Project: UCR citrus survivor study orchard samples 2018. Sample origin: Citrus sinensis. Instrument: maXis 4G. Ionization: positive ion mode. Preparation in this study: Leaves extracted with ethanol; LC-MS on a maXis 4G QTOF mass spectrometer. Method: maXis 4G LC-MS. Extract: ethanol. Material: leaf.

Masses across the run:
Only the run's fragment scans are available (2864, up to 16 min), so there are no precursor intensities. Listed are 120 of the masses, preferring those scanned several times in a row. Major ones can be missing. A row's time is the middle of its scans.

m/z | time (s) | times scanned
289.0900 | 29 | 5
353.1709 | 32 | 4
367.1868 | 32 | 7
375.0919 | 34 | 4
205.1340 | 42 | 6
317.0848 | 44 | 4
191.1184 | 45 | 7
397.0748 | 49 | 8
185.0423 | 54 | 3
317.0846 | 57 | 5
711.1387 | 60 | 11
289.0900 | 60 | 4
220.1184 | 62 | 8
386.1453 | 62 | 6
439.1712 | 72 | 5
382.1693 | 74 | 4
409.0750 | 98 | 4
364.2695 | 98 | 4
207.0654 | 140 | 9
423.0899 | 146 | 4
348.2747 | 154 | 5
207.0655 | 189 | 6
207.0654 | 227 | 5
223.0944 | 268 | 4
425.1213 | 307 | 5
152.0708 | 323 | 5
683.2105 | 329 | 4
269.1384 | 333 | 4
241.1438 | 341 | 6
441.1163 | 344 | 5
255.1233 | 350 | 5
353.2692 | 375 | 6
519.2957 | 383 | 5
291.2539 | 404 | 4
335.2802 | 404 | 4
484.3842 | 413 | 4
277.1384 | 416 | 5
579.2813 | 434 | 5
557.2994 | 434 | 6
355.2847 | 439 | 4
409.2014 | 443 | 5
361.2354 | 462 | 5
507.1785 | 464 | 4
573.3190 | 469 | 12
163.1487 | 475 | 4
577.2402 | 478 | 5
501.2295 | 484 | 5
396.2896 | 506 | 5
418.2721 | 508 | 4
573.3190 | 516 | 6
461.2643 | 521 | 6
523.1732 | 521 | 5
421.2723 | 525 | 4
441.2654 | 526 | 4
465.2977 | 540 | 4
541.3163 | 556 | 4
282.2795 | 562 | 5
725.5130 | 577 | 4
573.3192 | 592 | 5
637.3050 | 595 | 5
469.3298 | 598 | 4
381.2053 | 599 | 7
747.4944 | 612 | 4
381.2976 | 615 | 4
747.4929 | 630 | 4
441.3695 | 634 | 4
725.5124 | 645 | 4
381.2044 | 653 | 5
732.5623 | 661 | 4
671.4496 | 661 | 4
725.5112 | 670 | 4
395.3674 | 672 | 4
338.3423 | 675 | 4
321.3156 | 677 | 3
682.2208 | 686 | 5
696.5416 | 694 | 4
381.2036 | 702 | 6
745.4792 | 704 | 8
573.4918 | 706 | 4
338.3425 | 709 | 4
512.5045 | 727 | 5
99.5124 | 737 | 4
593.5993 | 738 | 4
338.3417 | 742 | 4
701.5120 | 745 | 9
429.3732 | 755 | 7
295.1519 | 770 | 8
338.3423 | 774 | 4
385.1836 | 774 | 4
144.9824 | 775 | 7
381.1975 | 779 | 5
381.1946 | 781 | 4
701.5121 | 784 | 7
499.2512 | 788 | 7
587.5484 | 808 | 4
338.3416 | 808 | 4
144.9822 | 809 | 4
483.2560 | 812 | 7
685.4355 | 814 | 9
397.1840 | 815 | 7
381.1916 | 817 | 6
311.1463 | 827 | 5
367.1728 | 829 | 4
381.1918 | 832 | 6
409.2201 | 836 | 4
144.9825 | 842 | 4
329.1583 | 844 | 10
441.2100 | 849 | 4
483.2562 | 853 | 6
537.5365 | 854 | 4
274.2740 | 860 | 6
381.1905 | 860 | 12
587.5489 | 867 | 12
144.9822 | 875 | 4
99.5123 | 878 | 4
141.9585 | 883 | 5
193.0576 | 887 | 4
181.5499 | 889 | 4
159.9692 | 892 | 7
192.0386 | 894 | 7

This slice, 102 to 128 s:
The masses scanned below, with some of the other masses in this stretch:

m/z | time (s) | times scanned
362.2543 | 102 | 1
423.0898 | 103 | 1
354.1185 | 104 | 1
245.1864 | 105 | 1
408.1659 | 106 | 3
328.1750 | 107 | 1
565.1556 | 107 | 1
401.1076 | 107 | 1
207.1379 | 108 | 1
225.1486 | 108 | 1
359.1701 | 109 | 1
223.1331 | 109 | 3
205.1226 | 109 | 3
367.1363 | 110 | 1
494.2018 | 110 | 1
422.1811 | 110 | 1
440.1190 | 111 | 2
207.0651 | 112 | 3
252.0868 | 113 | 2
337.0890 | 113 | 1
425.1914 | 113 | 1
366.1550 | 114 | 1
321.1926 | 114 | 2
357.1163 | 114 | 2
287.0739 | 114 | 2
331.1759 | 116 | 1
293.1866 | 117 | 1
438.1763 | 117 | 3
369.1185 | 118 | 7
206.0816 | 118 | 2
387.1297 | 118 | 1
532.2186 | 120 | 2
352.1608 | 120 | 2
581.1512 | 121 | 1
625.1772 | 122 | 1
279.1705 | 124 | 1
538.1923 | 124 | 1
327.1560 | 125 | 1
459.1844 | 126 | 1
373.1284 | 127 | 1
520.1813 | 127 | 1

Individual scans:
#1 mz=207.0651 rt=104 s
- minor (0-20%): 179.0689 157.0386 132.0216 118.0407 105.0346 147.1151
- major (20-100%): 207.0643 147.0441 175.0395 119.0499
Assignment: Likely Sinapic acid, COc1cc(C=CC(=O)O)cc(OC)c1O (C11H12O5, [M+H-H2O]+). Likely class: Cinnamic acids and derivatives. This scan alone may not settle the call.
Ranked candidates for C11H12O5 [M+H-H2O]+:
  0.83 Sinapic acid, COc1cc(C=CC(=O)O)cc(OC)c1O
  0.17 other
Peaks:
  118.0407: C8H6O+•
  119.0499: C8H7O+ (C3H4O3 lost)
  147.0441: C9H7O2+ coumaroyl acylium
  175.0395: C10H7O3+ (CH4O lost)
  207.0643: C11H11O4+ precursor

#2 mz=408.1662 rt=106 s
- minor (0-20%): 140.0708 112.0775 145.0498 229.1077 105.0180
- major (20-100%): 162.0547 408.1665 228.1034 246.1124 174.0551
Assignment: C20H26NO8+; most likely C20H25NO8 as [M+H]+. No structure assigned.
Peaks:
  105.0180: C3H5O4+
  140.0708: C7H10NO2+
  145.0498: C6H9O4+
  162.0547: C9H8NO2+
  174.0551: C10H8NO2+
  246.1124: C14H16NO3+
  408.1665: C20H26NO8+ precursor

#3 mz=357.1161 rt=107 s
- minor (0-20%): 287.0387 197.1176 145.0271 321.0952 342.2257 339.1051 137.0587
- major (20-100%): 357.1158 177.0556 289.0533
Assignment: Ion formula probably C14H22NaO9+.
Peaks:
  145.0271: C7H6NaO2+
  177.0556: C10H9O3+
  197.1176: C11H17O3+
  287.0387: C9H12NaO9+ (C5H10 lost)
  289.0533: C9H14NaO9+ (C5H8 lost)
  339.1051: C14H20NaO8+ (H2O lost)
  357.1158: C14H22NaO9+ precursor

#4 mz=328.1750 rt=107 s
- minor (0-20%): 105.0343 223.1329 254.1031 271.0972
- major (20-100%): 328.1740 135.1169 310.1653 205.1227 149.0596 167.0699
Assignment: C16H26NO6+; most likely C16H25NO6 as [M+H]+. No structure assigned. This scan alone may not settle the call.
Peaks:
  105.0343: C7H5O+
  135.1169: C10H15+
  149.0596: C9H9O2+
  167.0699: C9H11O3+
  205.1227: C13H17O2+
  223.1329: C13H19O3+
  254.1031: C12H16NO5+ (C4H10O lost)
  310.1653: C16H24NO5+ (H2O lost)
  328.1740: C16H26NO6+ precursor

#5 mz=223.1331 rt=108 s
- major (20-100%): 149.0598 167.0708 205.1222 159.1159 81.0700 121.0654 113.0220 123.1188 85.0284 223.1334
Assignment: Ion formula C13H19O3+; adduct and structure open.
Peaks:
  81.0700: C6H9+
  85.0284: C4H5O2+
  121.0654: C8H9O+
  149.0598: C9H9O2+ (C4H10O lost)
  167.0708: C9H11O3+ (C4H8 lost)
  205.1222: C13H17O2+ (H2O lost)
  223.1334: C13H19O3+ precursor

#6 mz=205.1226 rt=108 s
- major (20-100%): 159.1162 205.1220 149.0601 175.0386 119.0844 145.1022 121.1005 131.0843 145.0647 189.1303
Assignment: Losses from the precursor: CH2O2 to 159.1162, C4H8 to 149.0601, C2H4O2 to 145.1022. Small ions: 159.1162 C12H15+, 121.1005 C9H13+. Formula: undetermined. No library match.

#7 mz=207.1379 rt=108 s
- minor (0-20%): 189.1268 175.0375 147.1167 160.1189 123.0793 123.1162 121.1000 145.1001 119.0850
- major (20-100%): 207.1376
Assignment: Ion formula C13H19O2+; adduct and structure open. This scan alone may not settle the call.
Peaks:
  119.0850: C9H11+ (C4H8O2 lost)
  123.1162: C9H15+ (C4H4O2 lost)
  147.1167: C11H15+ (C2H4O2 lost)
  189.1268: C13H17O+ (H2O lost)
  207.1376: C13H19O2+ precursor

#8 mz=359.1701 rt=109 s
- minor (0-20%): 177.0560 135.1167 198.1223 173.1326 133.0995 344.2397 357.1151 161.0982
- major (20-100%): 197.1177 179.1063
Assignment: C17H27O8+; most likely C17H26O8 as [M+H]+. No structure assigned.
Peaks:
  135.1167: C10H15+
  173.1326: C13H17+
  179.1063: C11H15O2+
  197.1177: C11H17O3+

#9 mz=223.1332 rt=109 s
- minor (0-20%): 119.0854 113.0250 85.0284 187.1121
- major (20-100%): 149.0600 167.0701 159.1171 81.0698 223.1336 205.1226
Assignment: Ion formula C13H19O3+; adduct and structure open.
Peaks:
  81.0698: C6H9+
  85.0284: C4H5O2+
  119.0854: C9H11+
  149.0600: C9H9O2+ (C4H10O lost)
  159.1171: C12H15+ (CH2O2 + H2O lost)
  167.0701: C9H11O3+ (C4H8 lost)
  187.1121: C13H15O+ (2 H2O lost)
  205.1226: C13H17O2+ (H2O lost)
  223.1336: C13H19O3+ precursor

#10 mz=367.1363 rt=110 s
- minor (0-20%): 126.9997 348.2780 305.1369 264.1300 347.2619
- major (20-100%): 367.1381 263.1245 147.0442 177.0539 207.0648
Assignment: C16H24NaO8+; most likely C16H24O8 as [M+Na]+. No structure assigned.
Peaks:
  126.9997: C3H4NaO4+
  147.0442: C9H7O2+
  177.0539: C10H9O3+
  207.0648: C11H11O4+
  263.1245: C13H20NaO4+
  305.1369: C15H22NaO5+ (CH2O3 lost)
  367.1381: C16H24NaO8+ precursor

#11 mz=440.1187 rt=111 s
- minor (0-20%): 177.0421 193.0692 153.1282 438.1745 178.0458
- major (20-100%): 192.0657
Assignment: C19H22NO11+; most likely C19H21NO11 as [M+H]+. No structure assigned. Likely class: Organooxygen compounds.
Peaks:
  153.1282: C10H17O+
  177.0421: C9H7NO3+•
  192.0657: C10H10NO3+

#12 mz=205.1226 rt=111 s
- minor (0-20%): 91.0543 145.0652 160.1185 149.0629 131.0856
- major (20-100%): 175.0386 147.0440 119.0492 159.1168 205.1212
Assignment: Ion formula C13H17O2+; adduct and structure open.
Peaks:
  91.0543: C7H7+
  119.0492: C8H7O+ (C5H10O lost)
  131.0856: C10H11+ (C3H6O2 lost)
  145.0652: C10H9O+ (C3H8O lost)
  147.0440: C9H7O2+ (C4H10 lost)
  159.1168: C12H15+ (CH2O2 lost)
  205.1212: C13H17O2+ precursor

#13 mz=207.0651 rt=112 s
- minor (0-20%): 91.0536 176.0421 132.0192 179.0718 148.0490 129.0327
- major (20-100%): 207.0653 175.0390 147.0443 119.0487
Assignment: Ion formula C11H11O4+; adduct and structure open. Likely class: Cinnamic acids and derivatives.
Peaks:
  91.0536: C7H7+
  119.0487: C8H7O+ (C3H4O3 lost)
  129.0327: C9H5O+ (C2H6O3 lost)
  147.0443: C9H7O2+ (C2H4O2 lost)
  175.0390: C10H7O3+ (CH4O lost)
  207.0653: C11H11O4+ precursor

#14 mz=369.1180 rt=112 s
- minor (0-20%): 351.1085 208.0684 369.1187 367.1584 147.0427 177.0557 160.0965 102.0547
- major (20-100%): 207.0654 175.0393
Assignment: C17H21O9+; most likely C17H20O9 as [M+H]+. No structure assigned. This scan alone may not settle the call.
Peaks:
  175.0393: C10H7O3+
  177.0557: C10H9O3+
  207.0654: C11H11O4+
  351.1085: C17H19O8+ (H2O lost)
  369.1187: C17H21O9+ precursor

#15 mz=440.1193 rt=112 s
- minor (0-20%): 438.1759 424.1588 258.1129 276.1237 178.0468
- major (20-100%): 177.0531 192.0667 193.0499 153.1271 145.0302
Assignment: Ion formula probably C19H22NO11+. This scan alone may not settle the call.

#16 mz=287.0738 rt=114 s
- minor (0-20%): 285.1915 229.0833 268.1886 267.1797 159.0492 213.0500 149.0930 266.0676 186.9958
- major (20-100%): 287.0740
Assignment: Formula: undetermined. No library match.

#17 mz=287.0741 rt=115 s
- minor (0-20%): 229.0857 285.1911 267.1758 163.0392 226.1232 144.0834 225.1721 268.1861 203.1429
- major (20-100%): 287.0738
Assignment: Formula: undetermined. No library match.

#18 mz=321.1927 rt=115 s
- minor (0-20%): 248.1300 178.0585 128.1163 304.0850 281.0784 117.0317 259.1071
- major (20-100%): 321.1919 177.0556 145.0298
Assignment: C16H25N4O3+; most likely C16H24N4O3 as [M+H]+. No structure assigned. This scan alone may not settle the call.
Ranked candidates for C16H24N4O3 [M+H]+:
  0.08 COc1cc(C=CC(=O)NCCCCCNC(=N)N)ccc1O (in silico)
  0.05 CNCCCCN=C(N)NC(=O)C=Cc1ccc(O)c(OC)c1
  0.87 other
Peaks:
  177.0556: C10H9O3+
  321.1919: C16H25N4O3+ precursor

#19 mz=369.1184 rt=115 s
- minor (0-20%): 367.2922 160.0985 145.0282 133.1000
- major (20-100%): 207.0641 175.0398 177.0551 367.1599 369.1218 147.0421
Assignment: C17H21O9+; most likely C17H20O9 as [M+H]+. No structure assigned.

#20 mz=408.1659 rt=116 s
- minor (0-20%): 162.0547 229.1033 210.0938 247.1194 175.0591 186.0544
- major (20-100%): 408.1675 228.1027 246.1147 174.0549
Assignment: C20H26NO8+; most likely C20H25NO8 as [M+H]+. No structure assigned. This scan alone may not settle the call.
Peaks:
  162.0547: C9H8NO2+
  174.0549: C10H8NO2+
  186.0544: C11H8NO2+
  228.1027: C14H14NO2+
  408.1675: C20H26NO8+ precursor

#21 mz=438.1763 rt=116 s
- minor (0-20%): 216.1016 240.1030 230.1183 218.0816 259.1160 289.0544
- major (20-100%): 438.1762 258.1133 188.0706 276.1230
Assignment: C21H28NO9+; most likely C21H27NO9 as [M+H]+. No structure assigned.
Peaks:
  188.0706: C11H10NO2+
  216.1016: C13H14NO2+
  218.0816: C12H12NO3+
  230.1183: C14H16NO2+
  240.1030: C15H14NO2+
  258.1133: C15H16NO3+
  276.1230: C15H18NO4+
  289.0544: C11H13O9+
  438.1762: C21H28NO9+ precursor

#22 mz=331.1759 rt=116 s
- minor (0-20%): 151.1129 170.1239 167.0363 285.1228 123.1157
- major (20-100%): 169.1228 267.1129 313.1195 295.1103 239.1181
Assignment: Losses from the precursor: C6H10O5 to 169.1228, C6H12O6 to 151.1129. Small ions: 169.1228 C10H17O2+. Formula: undetermined. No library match.

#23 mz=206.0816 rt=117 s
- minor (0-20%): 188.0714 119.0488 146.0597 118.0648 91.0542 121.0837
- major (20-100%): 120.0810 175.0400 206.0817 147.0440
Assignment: Ion formula C11H12NO3+; adduct and structure open. Possibly formed in the source.
Peaks:
  91.0542: C7H7+
  118.0648: C8H8N+ (C3H4O3 lost)
  119.0488: C8H7O+ (C3H5NO2 lost)
  120.0810: C8H10N+ (C3H2O3 lost)
  146.0597: C9H8NO+ (C2H4O2 lost)
  147.0440: C9H7O2+ (C2H5NO lost)
  175.0400: C10H7O3+ (CH5N lost)
  188.0714: C11H10NO2+ (H2O lost)
  206.0817: C11H12NO3+ precursor

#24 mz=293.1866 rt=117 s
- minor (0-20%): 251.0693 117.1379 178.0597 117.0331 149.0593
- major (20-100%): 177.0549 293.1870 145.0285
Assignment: C16H25N2O3+; most likely C16H24N2O3 as [M+H]+. No structure assigned. Likely class: Cinnamic acids and derivatives.
Ranked candidates for C16H24N2O3 [M+H]+:
  0.12 CNCCCCCNC(=O)C=Cc1ccc(O)c(OC)c1 (in silico)
  0.07 COc1cc(C=CC(=O)NCCCCCCN)ccc1O (in silico)
  0.81 other
Peaks:
  117.0331: C8H5O+
  117.1379: C6H17N2+
  145.0285: C9H5O2+
  149.0593: C9H9O2+
  177.0549: C10H9O3+
  293.1870: C16H25N2O3+ precursor

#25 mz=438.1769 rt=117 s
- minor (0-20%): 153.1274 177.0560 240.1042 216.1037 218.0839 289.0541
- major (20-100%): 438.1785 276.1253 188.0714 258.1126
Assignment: C21H28NO9+; most likely C21H27NO9 as [M+H]+. No structure assigned.

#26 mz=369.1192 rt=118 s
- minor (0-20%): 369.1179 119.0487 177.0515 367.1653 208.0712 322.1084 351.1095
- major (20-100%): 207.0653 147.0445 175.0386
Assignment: C17H21O9+; most likely C17H20O9 as [M+H]+. No structure assigned. This scan alone may not settle the call.
Peaks:
  119.0487: C8H7O+
  147.0445: C9H7O2+
  175.0386: C10H7O3+
  207.0653: C11H11O4+
  369.1179: C17H21O9+ precursor

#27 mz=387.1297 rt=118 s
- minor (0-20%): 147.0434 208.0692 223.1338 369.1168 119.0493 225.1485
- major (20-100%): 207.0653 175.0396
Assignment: C17H23O10+; most likely C17H22O10 as [M+H]+. No structure assigned. Likely class: Cinnamic acids and derivatives.
Ranked candidates for C17H22O10 [M+H]+:
  0.11 COc1cc(C=CC(=O)OCC2OC(O)C(O)C(O)C2O)cc(OC)c1O
  0.10 Sinapoylhexoside, COc1cc(C=CC(=O)OC2OC(CO)C(O)C(O)C2O)cc(OC)c1O
  0.79 other
Peaks:
  119.0493: C8H7O+
  147.0434: C9H7O2+
  175.0396: C10H7O3+
  207.0653: C11H11O4+
  223.1338: C13H19O3+
  225.1485: C13H21O3+
  369.1168: C17H21O9+ (H2O lost)

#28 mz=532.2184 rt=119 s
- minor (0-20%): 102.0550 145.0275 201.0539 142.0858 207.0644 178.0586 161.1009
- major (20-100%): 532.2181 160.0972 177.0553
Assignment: Small ions: 160.0972 C7H14NO3+, 102.0550 C4H8NO2+. Formula: undetermined. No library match.

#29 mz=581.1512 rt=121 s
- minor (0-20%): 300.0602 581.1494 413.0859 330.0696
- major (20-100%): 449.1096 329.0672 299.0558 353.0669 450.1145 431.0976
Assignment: [M+H]+ of C26H28O15. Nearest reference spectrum 2''-O-beta-D-Xylopyranosylorientin, O=c1cc(-c2ccc(O)c(O)c2)oc2c(C3OC(CO)C(O)C(O)C3OC3OCC(O)C(O)C3O)c(O)cc(O)c12; the fit is partial, so an isomer is as likely. (Phenylpropanoids and polyketides / Flavonoids).
Peaks:
  299.0558: C16H11O6+
  329.0672: C17H13O7+
  353.0669: C19H13O7+
  413.0859: C21H17O9+
  431.0976: C21H19O10+
  449.1096: C21H21O11+
  581.1494: C26H29O15+ precursor

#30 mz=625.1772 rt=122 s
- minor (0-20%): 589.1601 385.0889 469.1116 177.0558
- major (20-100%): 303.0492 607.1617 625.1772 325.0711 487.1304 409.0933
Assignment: Ion formula C28H33O16+; adduct and structure open. This scan alone may not settle the call.

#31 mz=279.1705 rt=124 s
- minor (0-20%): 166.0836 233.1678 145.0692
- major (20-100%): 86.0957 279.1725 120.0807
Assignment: C15H23N2O3+; most likely C15H22N2O3 as [M+H]+. No structure assigned. This scan alone may not settle the call.
Peaks:
  86.0957: C5H12N+
  120.0807: C8H10N+
  279.1725: C15H23N2O3+ precursor

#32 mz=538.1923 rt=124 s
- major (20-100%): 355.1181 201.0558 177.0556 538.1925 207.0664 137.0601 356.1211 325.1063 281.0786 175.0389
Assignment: Ion formula probably C25H32NO12+.

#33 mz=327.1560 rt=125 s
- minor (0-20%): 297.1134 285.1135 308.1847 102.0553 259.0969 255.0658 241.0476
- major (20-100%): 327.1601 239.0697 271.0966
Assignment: Small ions: 102.0553 C4H8NO2+. Formula: undetermined. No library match.

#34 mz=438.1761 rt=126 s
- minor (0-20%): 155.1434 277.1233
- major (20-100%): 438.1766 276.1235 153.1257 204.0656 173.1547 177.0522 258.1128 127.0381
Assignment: Ion formula probably C21H28NO9+.
Peaks:
  127.0381: C6H7O3+
  155.1434: C10H19O+
  173.1547: C10H21O2+
  204.0656: C11H10NO3+
  258.1128: C15H16NO3+
  276.1235: C15H18NO4+
  277.1233: C19H17O2+
  438.1766: C21H28NO9+ precursor

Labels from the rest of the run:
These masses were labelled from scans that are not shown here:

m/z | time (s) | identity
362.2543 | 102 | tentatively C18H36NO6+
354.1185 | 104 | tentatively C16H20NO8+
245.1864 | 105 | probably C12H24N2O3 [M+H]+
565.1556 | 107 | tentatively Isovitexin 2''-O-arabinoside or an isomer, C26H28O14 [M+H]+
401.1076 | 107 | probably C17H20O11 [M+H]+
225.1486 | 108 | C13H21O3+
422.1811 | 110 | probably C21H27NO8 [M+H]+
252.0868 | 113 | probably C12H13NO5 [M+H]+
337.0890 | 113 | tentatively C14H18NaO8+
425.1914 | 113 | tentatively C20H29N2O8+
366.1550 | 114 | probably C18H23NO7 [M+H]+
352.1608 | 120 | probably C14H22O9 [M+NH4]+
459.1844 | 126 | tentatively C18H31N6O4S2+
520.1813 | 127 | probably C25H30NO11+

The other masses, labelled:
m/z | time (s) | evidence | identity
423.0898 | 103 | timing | probably [M+Na]+ of the molecule that gives 401.1076 (C17H20O11)
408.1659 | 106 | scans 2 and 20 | probably C20H25NO8 [M+H]+
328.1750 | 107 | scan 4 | probably C16H25NO6 [M+H]+
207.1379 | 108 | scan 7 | probably C13H19O2+
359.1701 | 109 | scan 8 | probably C17H26O8 [M+H]+
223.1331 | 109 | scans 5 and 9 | C13H19O3+
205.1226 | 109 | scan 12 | C13H17O2+
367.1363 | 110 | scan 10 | probably C16H24O8 [M+Na]+
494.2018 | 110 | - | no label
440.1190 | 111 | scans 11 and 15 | probably C19H21NO11 [M+H]+
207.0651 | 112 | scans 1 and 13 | likely Sinapic acid, C11H12O5 [M+H-H2O]+
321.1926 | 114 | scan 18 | probably C16H24N4O3 [M+H]+
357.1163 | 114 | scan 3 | tentatively C14H22NaO9+
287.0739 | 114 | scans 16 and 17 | no label
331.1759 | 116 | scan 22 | no label
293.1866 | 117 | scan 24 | probably C16H24N2O3 [M+H]+
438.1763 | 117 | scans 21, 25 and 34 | probably C21H27NO9 [M+H]+
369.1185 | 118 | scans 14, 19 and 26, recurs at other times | probably C17H20O9 [M+H]+ (perhaps background, or a peak's tail)
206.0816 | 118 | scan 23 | C11H12NO3+
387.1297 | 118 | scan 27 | probably C17H22O10 [M+H]+
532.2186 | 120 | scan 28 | no label
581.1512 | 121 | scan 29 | tentatively 2''-O-beta-D-Xylopyranosylorientin or an isomer, C26H28O15 [M+H]+
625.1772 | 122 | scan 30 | probably C28H33O16+
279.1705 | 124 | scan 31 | probably C15H22N2O3 [M+H]+
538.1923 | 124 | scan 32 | tentatively C25H32NO12+
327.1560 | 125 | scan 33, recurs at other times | no label (perhaps background, or a peak's tail)
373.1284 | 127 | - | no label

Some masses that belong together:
- At 107 s, 2 masses probably come from one molecule, C17H20O11: 401.1076 [M+H]+ and 423.0898 [M+Na]+.